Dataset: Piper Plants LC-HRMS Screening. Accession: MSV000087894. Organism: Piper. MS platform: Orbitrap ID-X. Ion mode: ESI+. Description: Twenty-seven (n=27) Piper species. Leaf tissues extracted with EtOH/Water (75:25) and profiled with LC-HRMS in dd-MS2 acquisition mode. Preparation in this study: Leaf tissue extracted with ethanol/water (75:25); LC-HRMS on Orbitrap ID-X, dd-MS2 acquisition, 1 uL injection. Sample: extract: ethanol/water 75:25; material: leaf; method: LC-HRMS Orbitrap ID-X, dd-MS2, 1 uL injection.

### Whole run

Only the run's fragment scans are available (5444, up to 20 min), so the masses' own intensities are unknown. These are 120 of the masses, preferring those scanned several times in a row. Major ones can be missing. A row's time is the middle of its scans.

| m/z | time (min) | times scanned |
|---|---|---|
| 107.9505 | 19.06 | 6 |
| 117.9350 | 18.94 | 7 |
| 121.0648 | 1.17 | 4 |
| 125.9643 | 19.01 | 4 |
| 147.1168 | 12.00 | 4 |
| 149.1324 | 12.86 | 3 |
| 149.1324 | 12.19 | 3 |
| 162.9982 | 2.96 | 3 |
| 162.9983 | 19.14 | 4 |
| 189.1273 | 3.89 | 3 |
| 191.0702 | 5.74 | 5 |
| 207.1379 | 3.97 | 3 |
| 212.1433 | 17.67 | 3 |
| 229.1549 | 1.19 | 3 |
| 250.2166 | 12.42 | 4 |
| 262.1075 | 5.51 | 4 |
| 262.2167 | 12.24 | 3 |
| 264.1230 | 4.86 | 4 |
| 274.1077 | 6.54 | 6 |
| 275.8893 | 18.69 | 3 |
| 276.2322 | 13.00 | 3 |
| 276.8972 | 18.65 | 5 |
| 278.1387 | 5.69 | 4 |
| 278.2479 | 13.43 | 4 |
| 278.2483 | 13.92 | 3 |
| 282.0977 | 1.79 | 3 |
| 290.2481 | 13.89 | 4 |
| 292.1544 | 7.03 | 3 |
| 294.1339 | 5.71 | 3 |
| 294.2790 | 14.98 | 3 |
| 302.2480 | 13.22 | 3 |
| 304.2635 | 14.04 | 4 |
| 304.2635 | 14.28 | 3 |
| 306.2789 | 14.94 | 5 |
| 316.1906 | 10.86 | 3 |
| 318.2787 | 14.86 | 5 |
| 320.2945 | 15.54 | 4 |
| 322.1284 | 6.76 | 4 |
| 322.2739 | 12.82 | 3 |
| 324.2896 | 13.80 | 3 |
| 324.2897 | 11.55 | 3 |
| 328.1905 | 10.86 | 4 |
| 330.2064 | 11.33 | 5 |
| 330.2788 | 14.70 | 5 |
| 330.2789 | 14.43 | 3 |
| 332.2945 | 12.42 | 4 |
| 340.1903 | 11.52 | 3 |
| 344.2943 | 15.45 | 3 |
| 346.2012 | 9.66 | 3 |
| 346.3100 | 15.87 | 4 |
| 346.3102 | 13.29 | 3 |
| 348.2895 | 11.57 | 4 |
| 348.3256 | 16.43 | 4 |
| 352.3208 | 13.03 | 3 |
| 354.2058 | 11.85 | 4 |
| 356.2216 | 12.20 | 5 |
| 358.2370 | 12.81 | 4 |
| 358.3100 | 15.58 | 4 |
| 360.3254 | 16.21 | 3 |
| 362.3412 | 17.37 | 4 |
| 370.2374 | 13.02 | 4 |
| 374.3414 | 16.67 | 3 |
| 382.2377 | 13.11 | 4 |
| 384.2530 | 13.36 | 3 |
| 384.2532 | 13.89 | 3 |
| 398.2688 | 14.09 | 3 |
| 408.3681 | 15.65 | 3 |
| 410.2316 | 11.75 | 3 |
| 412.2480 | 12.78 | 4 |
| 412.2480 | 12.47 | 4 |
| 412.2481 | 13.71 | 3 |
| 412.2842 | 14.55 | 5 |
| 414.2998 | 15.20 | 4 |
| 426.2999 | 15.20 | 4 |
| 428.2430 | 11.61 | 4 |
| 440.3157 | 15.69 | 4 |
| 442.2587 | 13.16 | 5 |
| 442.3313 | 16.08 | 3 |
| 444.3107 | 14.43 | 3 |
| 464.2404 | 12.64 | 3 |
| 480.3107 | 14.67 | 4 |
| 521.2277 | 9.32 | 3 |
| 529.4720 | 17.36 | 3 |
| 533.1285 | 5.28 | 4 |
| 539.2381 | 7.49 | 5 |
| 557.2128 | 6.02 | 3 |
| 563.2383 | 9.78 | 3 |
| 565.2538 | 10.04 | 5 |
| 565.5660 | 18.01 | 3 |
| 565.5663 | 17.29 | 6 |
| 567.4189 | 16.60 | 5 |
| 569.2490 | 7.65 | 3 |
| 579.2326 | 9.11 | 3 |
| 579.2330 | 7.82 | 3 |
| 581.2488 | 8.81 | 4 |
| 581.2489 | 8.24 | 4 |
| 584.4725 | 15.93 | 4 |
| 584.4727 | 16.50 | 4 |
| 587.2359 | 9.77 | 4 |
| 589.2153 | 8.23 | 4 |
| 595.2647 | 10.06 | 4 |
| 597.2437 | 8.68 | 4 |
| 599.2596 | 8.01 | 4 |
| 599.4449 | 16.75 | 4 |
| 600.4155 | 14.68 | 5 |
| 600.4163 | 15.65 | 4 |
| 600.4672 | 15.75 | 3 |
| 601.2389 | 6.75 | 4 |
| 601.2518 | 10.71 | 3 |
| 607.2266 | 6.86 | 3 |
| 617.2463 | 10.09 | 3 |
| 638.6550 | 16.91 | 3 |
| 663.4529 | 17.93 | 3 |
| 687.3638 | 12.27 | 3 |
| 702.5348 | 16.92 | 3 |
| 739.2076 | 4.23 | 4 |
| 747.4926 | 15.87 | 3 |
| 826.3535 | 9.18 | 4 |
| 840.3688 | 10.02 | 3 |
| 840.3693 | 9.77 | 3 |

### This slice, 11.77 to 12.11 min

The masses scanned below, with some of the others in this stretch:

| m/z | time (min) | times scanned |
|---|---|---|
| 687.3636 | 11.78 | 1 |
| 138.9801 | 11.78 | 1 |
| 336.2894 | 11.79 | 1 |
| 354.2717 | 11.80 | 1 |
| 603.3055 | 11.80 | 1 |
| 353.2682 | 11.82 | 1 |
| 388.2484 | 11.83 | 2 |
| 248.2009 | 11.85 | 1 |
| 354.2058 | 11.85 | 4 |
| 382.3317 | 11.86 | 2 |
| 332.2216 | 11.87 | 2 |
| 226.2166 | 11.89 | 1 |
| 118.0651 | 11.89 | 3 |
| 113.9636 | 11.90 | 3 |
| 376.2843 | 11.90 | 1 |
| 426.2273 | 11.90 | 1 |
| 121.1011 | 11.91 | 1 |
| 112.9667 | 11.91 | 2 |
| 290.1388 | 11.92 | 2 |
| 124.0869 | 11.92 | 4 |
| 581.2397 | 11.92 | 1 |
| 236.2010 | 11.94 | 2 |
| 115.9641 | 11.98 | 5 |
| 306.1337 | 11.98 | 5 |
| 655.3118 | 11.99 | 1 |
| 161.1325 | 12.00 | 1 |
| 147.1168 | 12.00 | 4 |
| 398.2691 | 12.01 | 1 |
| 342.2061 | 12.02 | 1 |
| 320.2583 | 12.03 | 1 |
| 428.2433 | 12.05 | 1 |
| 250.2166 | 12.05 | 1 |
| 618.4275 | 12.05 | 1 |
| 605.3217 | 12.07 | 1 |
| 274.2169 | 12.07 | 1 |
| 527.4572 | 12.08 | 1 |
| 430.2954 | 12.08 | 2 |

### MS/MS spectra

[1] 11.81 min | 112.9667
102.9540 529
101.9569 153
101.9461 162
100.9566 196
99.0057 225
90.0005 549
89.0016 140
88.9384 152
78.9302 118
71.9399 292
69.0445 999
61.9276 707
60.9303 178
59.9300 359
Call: Reads as inorganic or metal-containing ion. Confidence 0.80.

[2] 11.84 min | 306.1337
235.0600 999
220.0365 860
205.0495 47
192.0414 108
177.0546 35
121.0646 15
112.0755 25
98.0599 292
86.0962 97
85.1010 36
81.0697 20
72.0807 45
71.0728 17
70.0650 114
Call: [M+H]+ of C16H19NO5; a weak lead is COc1c(C=CC(=O)N2CCCC2)cc2c(c1OC)OCO2 or something close to it. Confidence 0.51.
Chance of each structure for C16H19NO5 [M+H]+:
  COc1c(C=CC(=O)N2CCCC2)cc2c(c1OC)OCO2: 0.29
  COc1cc(C=CC(=O)N2CCCC2)c(OC)c2c1OCO2: 0.29
  none of these: 0.42
Peaks:
  m/z 235.0600 C12H11O5+ (loss of C4H9N)
  m/z 220.0365 C11H8O5+•
  m/z 205.0495 C11H9O4+
  m/z 192.0414 C10H8O4+•
  m/z 98.0599 C5H8NO+
  m/z 86.0962 C5H12N+
  m/z 72.0807 C4H10N+
  m/z 70.0650 C4H8N+

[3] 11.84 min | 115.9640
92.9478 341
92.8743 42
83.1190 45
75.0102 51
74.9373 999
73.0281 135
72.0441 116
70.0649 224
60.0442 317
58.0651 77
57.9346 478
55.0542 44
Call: Likely nickel adduct ion: NiC2H4NO+. Confidence 0.86.

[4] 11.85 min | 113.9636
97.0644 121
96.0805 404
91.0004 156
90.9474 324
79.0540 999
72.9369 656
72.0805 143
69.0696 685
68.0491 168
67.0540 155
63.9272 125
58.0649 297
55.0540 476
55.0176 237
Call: No formula scored well. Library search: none.

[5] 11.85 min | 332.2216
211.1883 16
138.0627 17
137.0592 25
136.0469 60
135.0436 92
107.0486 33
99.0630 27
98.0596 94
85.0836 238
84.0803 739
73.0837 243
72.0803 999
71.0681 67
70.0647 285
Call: Ion formula C20H30NO3+; adduct and structure open. Confidence 1.00.
Peaks:
  m/z 135.0436 C8H7O2+
  m/z 98.0596 C5H8NO+
  m/z 84.0803 C5H10N+
  m/z 72.0803 C4H10N+
  m/z 70.0647 C4H8N+

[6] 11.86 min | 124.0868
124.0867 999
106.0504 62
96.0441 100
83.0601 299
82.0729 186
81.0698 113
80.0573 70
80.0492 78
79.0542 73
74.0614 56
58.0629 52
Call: Ion formula C6H10N3+; adduct and structure open.

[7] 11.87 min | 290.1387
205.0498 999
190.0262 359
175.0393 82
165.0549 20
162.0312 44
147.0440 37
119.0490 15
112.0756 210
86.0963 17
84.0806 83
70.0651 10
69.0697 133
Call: [M+H]+ of C16H19NO4; a weak lead is COc1cc2c(cc1C=CC(=O)N1CCCCC1)OCO2 or something close to it. Confidence 0.52.
Chance of each structure for C16H19NO4 [M+H]+:
  COc1cc2c(cc1C=CC(=O)N1CCCCC1)OCO2: 0.40
  COc1cc(C=CC(=O)N2CCCCC2)cc2c1OCO2: 0.04
  none of these: 0.56
Peaks:
  m/z 205.0498 C11H9O4+ (loss of C5H11N)
  m/z 190.0262 C10H6O4+•
  m/z 175.0393 C10H7O3+
  m/z 112.0756 C6H10NO+
  m/z 84.0806 C5H10N+
  m/z 69.0697 C5H9+

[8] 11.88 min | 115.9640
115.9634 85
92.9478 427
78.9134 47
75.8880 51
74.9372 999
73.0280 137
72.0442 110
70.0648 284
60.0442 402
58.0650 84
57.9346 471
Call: Likely nickel adduct ion: NiC2H4NO+. Confidence 0.86.

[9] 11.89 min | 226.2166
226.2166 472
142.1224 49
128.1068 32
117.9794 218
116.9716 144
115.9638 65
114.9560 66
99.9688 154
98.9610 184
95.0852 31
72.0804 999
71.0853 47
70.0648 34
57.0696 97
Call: [M+H]+ of C14H27NO; best candidate, uncertain: 1-pyrrolidin-1-yldecan-1-one, CCCCCCCCCC(=O)N1CCCC1. Confidence 0.56.
Chance of each structure for C14H27NO [M+H]+:
  1-pyrrolidin-1-yldecan-1-one, CCCCCCCCCC(=O)N1CCCC1: 0.56
  none of these: 0.44
Peaks:
  m/z 226.2166 precursor
  m/z 142.1224 C8H16NO+ (loss of C6H12)
  m/z 72.0804 C4H10N+
  m/z 71.0853 C5H11+
  m/z 57.0696 C4H9+

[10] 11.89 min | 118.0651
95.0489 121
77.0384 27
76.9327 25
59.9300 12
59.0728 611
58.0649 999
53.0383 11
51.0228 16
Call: Ion formula C8H8N+; adduct and structure open.

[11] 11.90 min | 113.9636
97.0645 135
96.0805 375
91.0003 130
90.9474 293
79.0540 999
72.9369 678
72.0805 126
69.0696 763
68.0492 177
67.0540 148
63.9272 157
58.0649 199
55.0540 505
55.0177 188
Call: No formula scored well. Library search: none.

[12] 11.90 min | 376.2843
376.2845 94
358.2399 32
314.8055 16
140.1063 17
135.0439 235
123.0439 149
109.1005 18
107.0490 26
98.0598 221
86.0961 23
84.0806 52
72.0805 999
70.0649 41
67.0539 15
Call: Ion formula C23H38NO3+; adduct and structure open. Confidence 0.99.
Peaks:
  m/z 376.2845 precursor
  m/z 135.0439 C8H7O2+
  m/z 123.0439 C7H7O2+
  m/z 98.0598 C5H8NO+
  m/z 84.0806 C5H10N+
  m/z 72.0805 C4H10N+
  m/z 70.0649 C4H8N+

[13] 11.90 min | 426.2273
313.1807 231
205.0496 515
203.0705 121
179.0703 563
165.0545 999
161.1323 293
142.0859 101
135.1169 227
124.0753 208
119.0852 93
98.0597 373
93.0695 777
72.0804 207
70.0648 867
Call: Ion C25H32NO5+, likely [M+H]+ of C25H31NO5; structure open. Confidence 0.81.
Chance of each structure for C25H31NO5 [M+H]+:
  COc1ccc(C(=O)N2CCC3(O)CCCCC3C2c2ccccc2OC)c(OC)c1: 0.21
  none of these: 0.79
Peaks:
  m/z 313.1807 C23H23N+•
  m/z 205.0496 C11H9O4+
  m/z 203.0705 C12H11O3+
  m/z 179.0703 C10H11O3+
  m/z 165.0545 C9H9O3+
  m/z 161.1323 C12H17+
  m/z 142.0859 C7H12NO2+
  m/z 135.1169 C10H15+
  m/z 124.0753 C7H10NO+
  m/z 119.0852 C9H11+
  m/z 98.0597 C5H8NO+
  m/z 93.0695 C7H9+
  m/z 72.0804 C4H10N+
  m/z 70.0648 C4H8N+

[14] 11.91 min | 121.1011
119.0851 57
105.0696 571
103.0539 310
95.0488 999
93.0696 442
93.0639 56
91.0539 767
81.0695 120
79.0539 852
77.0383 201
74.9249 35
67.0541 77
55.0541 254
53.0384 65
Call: Ion formula C9H13+; adduct and structure open. Confidence 1.00.
Peaks:
  m/z 105.0696 C8H9+ (loss of CH4)
  m/z 93.0696 C7H9+ (loss of C2H4)
  m/z 91.0539 C7H7+ (loss of C2H6)
  m/z 81.0695 C6H9+ (loss of C3H4)
  m/z 79.0539 C6H7+ (loss of C3H6)
  m/z 77.0383 C6H5+ (loss of C3H8)
  m/z 67.0541 C5H7+ (loss of C4H6)
  m/z 55.0541 C4H7+ (loss of C5H6)
  m/z 53.0384 C4H5+ (loss of C5H8)

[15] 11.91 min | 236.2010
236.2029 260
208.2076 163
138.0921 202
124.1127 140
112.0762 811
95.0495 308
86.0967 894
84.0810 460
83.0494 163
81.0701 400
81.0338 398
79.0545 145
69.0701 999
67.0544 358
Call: A weak lead: FA 10:2 amide of piperidine, C15H25NO, [M+H]+. Confidence 0.56.
Peaks:
  m/z 236.2029 precursor
  m/z 124.1127 C8H14N+
  m/z 112.0762 C6H10NO+
  m/z 95.0495 C6H7O+
  m/z 86.0967 C5H12N+
  m/z 84.0810 C5H10N+
  m/z 83.0494 C5H7O+
  m/z 81.0701 C6H9+
  m/z 81.0338 C5H5O+
  m/z 79.0545 C6H7+
  m/z 69.0701 C5H9+
  m/z 67.0544 C5H7+

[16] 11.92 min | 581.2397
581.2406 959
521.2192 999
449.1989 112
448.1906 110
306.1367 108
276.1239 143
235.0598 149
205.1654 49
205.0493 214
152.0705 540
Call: Losses from the precursor: C2H4O2 to 521.2192. Fragments with one fitting formula: 152.0705 C8H10NO2+. No formula scored well. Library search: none.

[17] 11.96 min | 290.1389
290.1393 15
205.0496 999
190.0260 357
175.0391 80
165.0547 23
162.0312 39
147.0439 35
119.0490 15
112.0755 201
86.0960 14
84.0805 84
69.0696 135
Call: [M+H]+ of C16H19NO4; a weak lead is COc1cc2c(cc1C=CC(=O)N1CCCCC1)OCO2 or something close to it. Confidence 0.52.
Chance of each structure for C16H19NO4 [M+H]+:
  COc1cc2c(cc1C=CC(=O)N1CCCCC1)OCO2: 0.40
  COc1cc(C=CC(=O)N2CCCCC2)cc2c1OCO2: 0.04
  none of these: 0.56
Peaks:
  m/z 290.1393 precursor
  m/z 205.0496 C11H9O4+ (loss of C5H11N)
  m/z 190.0260 C10H6O4+•
  m/z 175.0391 C10H7O3+
  m/z 112.0755 C6H10NO+
  m/z 84.0805 C5H10N+
  m/z 69.0696 C5H9+

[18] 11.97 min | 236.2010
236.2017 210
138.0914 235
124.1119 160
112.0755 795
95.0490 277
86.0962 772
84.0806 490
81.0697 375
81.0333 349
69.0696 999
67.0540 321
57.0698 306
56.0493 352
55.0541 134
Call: A weak lead: FA 10:2 amide of piperidine, C15H25NO, [M+H]+. Confidence 0.56.
Peaks:
  m/z 236.2017 precursor
  m/z 138.0914 C8H12NO+ (loss of C7H14)
  m/z 124.1119 C8H14N+
  m/z 112.0755 C6H10NO+
  m/z 95.0490 C6H7O+
  m/z 86.0962 C5H12N+
  m/z 84.0806 C5H10N+
  m/z 81.0697 C6H9+
  m/z 81.0333 C5H5O+
  m/z 69.0696 C5H9+
  m/z 67.0540 C5H7+
  m/z 57.0698 C4H9+
  m/z 56.0493 C3H6N+
  m/z 55.0541 C4H7+

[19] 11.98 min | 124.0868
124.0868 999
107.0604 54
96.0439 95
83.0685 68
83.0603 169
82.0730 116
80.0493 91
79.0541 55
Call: Ion formula C6H10N3+; adduct and structure open.

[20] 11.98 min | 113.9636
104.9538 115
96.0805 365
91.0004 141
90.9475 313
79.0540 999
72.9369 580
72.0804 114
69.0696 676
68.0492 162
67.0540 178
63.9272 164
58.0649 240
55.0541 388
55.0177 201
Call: No formula scored well. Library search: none.

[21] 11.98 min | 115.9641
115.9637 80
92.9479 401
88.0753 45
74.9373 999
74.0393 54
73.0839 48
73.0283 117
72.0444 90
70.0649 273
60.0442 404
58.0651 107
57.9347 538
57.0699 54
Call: Likely nickel adduct ion: NiC2H4NO+. Confidence 0.86.

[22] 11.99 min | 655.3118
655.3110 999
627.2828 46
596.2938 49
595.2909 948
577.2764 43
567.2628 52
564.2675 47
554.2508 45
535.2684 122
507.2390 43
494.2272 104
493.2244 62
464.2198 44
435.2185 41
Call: Ion C37H43N4O7+, likely [M+H]+ of C37H42N4O7; structure open. Confidence 0.86.
Peaks:
  m/z 655.3110 precursor
  m/z 595.2909 C35H39N4O5+ (loss of C2H4O2)
  m/z 564.2675 C31H38N3O7+ (loss of C6H5N)
  m/z 507.2390 C31H31N4O3+
  m/z 494.2272 C27H32N3O6+

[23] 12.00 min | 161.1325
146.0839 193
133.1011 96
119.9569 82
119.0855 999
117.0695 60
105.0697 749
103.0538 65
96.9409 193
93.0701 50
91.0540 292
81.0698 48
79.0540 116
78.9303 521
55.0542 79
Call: Ion formula probably C12H17+. Confidence 0.82.
Chance of each structure for C12H18O [M+H-H2O]+:
  1-ethenyl-2-methyl-5-prop-1-en-2-ylcyclohex-2-en-1-ol, C=CC1(O)CC(C(=C)C)CC=C1C: 0.10
  CC1(C)C2CC=C(C3(O)CC3)C1C2: 0.10
  3-(6,6-dimethyl-2-bicyclo[3.1.1]hept-2-enyl)prop-2-en-1-ol, CC1(C)C2CC=C(C=CCO)C1C2: 0.03
  none of these: 0.77
Peaks:
  m/z 133.1011 C10H13+ (loss of C2H4)
  m/z 119.0855 C9H11+ (loss of C3H6)
  m/z 117.0695 C9H9+ (loss of C3H8)
  m/z 105.0697 C8H9+ (loss of C4H8)
  m/z 103.0538 C8H7+ (loss of C4H10)
  m/z 93.0701 C7H9+ (loss of C5H8)
  m/z 91.0540 C7H7+ (loss of C5H10)
  m/z 81.0698 C6H9+ (loss of C6H8)
  m/z 79.0540 C6H7+ (loss of C6H10)
  m/z 55.0542 C4H7+

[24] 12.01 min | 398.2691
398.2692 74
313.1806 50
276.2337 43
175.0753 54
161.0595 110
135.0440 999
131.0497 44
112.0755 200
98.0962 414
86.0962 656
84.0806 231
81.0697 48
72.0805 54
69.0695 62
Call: [M+H]+ of C25H35NO3; a weak lead is O=C(C=CCCCCCCCCC=Cc1ccc2c(c1)OCO2)N1CCCCC1 or something close to it. Confidence 0.53.
Chance of each structure for C25H35NO3 [M+H]+:
  O=C(C=CCCCCCCCCC=Cc1ccc2c(c1)OCO2)N1CCCCC1: 0.29
  none of these: 0.71
Peaks:
  m/z 398.2692 precursor
  m/z 175.0753 C11H11O2+
  m/z 161.0595 C10H9O2+
  m/z 135.0440 C8H7O2+
  m/z 131.0497 C9H7O+
  m/z 112.0755 C6H10NO+
  m/z 98.0962 C6H12N+
  m/z 86.0962 C5H12N+
  m/z 84.0806 C5H10N+
  m/z 81.0697 C6H9+
  m/z 72.0805 C4H10N+
  m/z 69.0695 C5H9+

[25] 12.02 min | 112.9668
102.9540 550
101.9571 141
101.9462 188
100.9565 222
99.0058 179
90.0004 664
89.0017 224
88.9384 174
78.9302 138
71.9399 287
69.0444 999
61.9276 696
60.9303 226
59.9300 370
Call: Reads as inorganic or metal-containing ion. Confidence 0.80.

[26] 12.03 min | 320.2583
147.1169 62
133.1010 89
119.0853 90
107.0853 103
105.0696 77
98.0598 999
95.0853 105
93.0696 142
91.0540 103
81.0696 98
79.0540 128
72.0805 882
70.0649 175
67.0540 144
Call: Ion formula C20H34NO2+; adduct and structure open. Confidence 1.00.
Peaks:
  m/z 147.1169 C11H15+
  m/z 133.1010 C10H13+
  m/z 119.0853 C9H11+
  m/z 107.0853 C8H11+
  m/z 105.0696 C8H9+
  m/z 98.0598 C5H8NO+
  m/z 95.0853 C7H11+
  m/z 93.0696 C7H9+
  m/z 91.0540 C7H7+
  m/z 81.0696 C6H9+
  m/z 79.0540 C6H7+
  m/z 72.0805 C4H10N+
  m/z 70.0649 C4H8N+
  m/z 67.0540 C5H7+

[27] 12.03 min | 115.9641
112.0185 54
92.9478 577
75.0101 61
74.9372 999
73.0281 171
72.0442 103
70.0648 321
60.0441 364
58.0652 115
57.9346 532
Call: Likely nickel adduct ion: NiC2H4NO+. Confidence 0.86.

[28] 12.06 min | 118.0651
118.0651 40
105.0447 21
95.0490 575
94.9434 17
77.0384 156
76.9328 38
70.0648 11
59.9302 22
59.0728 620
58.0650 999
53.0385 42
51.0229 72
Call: Ion formula C8H8N+; adduct and structure open.

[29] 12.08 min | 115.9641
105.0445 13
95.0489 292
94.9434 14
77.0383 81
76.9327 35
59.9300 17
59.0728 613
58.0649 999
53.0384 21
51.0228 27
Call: No formula scored well. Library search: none.

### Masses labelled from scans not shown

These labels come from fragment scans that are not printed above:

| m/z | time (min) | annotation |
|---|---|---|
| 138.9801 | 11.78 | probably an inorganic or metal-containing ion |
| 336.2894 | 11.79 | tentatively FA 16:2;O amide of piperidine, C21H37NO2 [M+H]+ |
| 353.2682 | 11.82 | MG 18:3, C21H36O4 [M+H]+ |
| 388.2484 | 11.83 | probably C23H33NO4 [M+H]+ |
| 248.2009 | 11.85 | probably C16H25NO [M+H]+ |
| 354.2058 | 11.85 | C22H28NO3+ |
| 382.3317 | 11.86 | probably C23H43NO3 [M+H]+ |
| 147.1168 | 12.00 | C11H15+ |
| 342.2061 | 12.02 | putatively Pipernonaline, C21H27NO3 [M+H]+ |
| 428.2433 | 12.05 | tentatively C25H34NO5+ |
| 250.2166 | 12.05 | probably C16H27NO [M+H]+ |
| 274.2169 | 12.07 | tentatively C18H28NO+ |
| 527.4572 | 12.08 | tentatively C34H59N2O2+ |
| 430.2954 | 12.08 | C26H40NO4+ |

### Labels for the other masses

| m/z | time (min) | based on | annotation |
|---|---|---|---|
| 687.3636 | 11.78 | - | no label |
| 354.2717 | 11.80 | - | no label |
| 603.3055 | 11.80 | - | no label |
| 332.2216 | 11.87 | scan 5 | C20H30NO3+ |
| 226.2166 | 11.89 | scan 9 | tentatively 1-pyrrolidin-1-yldecan-1-one, C14H27NO [M+H]+ |
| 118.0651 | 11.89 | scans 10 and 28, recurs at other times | probably C8H8N+ (perhaps background, or a peak's tail) |
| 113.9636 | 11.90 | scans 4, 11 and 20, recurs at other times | no label (perhaps background, or a peak's tail) |
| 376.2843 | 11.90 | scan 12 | C23H38NO3+ |
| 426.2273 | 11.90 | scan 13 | probably C25H31NO5 [M+H]+ |
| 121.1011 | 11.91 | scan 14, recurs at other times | C9H13+ (perhaps background, or a peak's tail) |
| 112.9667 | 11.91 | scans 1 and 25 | probably an inorganic or metal-containing ion |
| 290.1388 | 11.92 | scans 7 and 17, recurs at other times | tentatively COc1cc2c(cc1C=CC(=O)N1CCCCC1)OCO2 or an isomer, C16H19NO4 [M+H]+ (perhaps background, or a peak's tail) |
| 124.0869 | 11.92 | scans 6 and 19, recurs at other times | probably C6H10N3+ (perhaps background, or a peak's tail) |
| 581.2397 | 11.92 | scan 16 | no label |
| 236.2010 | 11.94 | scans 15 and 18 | tentatively FA 10:2 amide of piperidine, C15H25NO [M+H]+ |
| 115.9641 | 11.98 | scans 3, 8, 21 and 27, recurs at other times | probably a nickel adduct ion (perhaps background, or a peak's tail) |
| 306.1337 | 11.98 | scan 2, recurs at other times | tentatively COc1c(C=CC(=O)N2CCCC2)cc2c(c1OC)OCO2 or an isomer, C16H19NO5 [M+H]+ (perhaps background, or a peak's tail) |
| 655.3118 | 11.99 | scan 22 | probably C37H42N4O7 [M+H]+ |
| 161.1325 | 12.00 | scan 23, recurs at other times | tentatively C12H17+ (perhaps background, or a peak's tail) |
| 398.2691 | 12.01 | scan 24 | tentatively O=C(C=CCCCCCCCCC=Cc1ccc2c(c1)OCO2)N1CCCCC1 or an isomer, C25H35NO3 [M+H]+ |
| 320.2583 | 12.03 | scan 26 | C20H34NO2+ |
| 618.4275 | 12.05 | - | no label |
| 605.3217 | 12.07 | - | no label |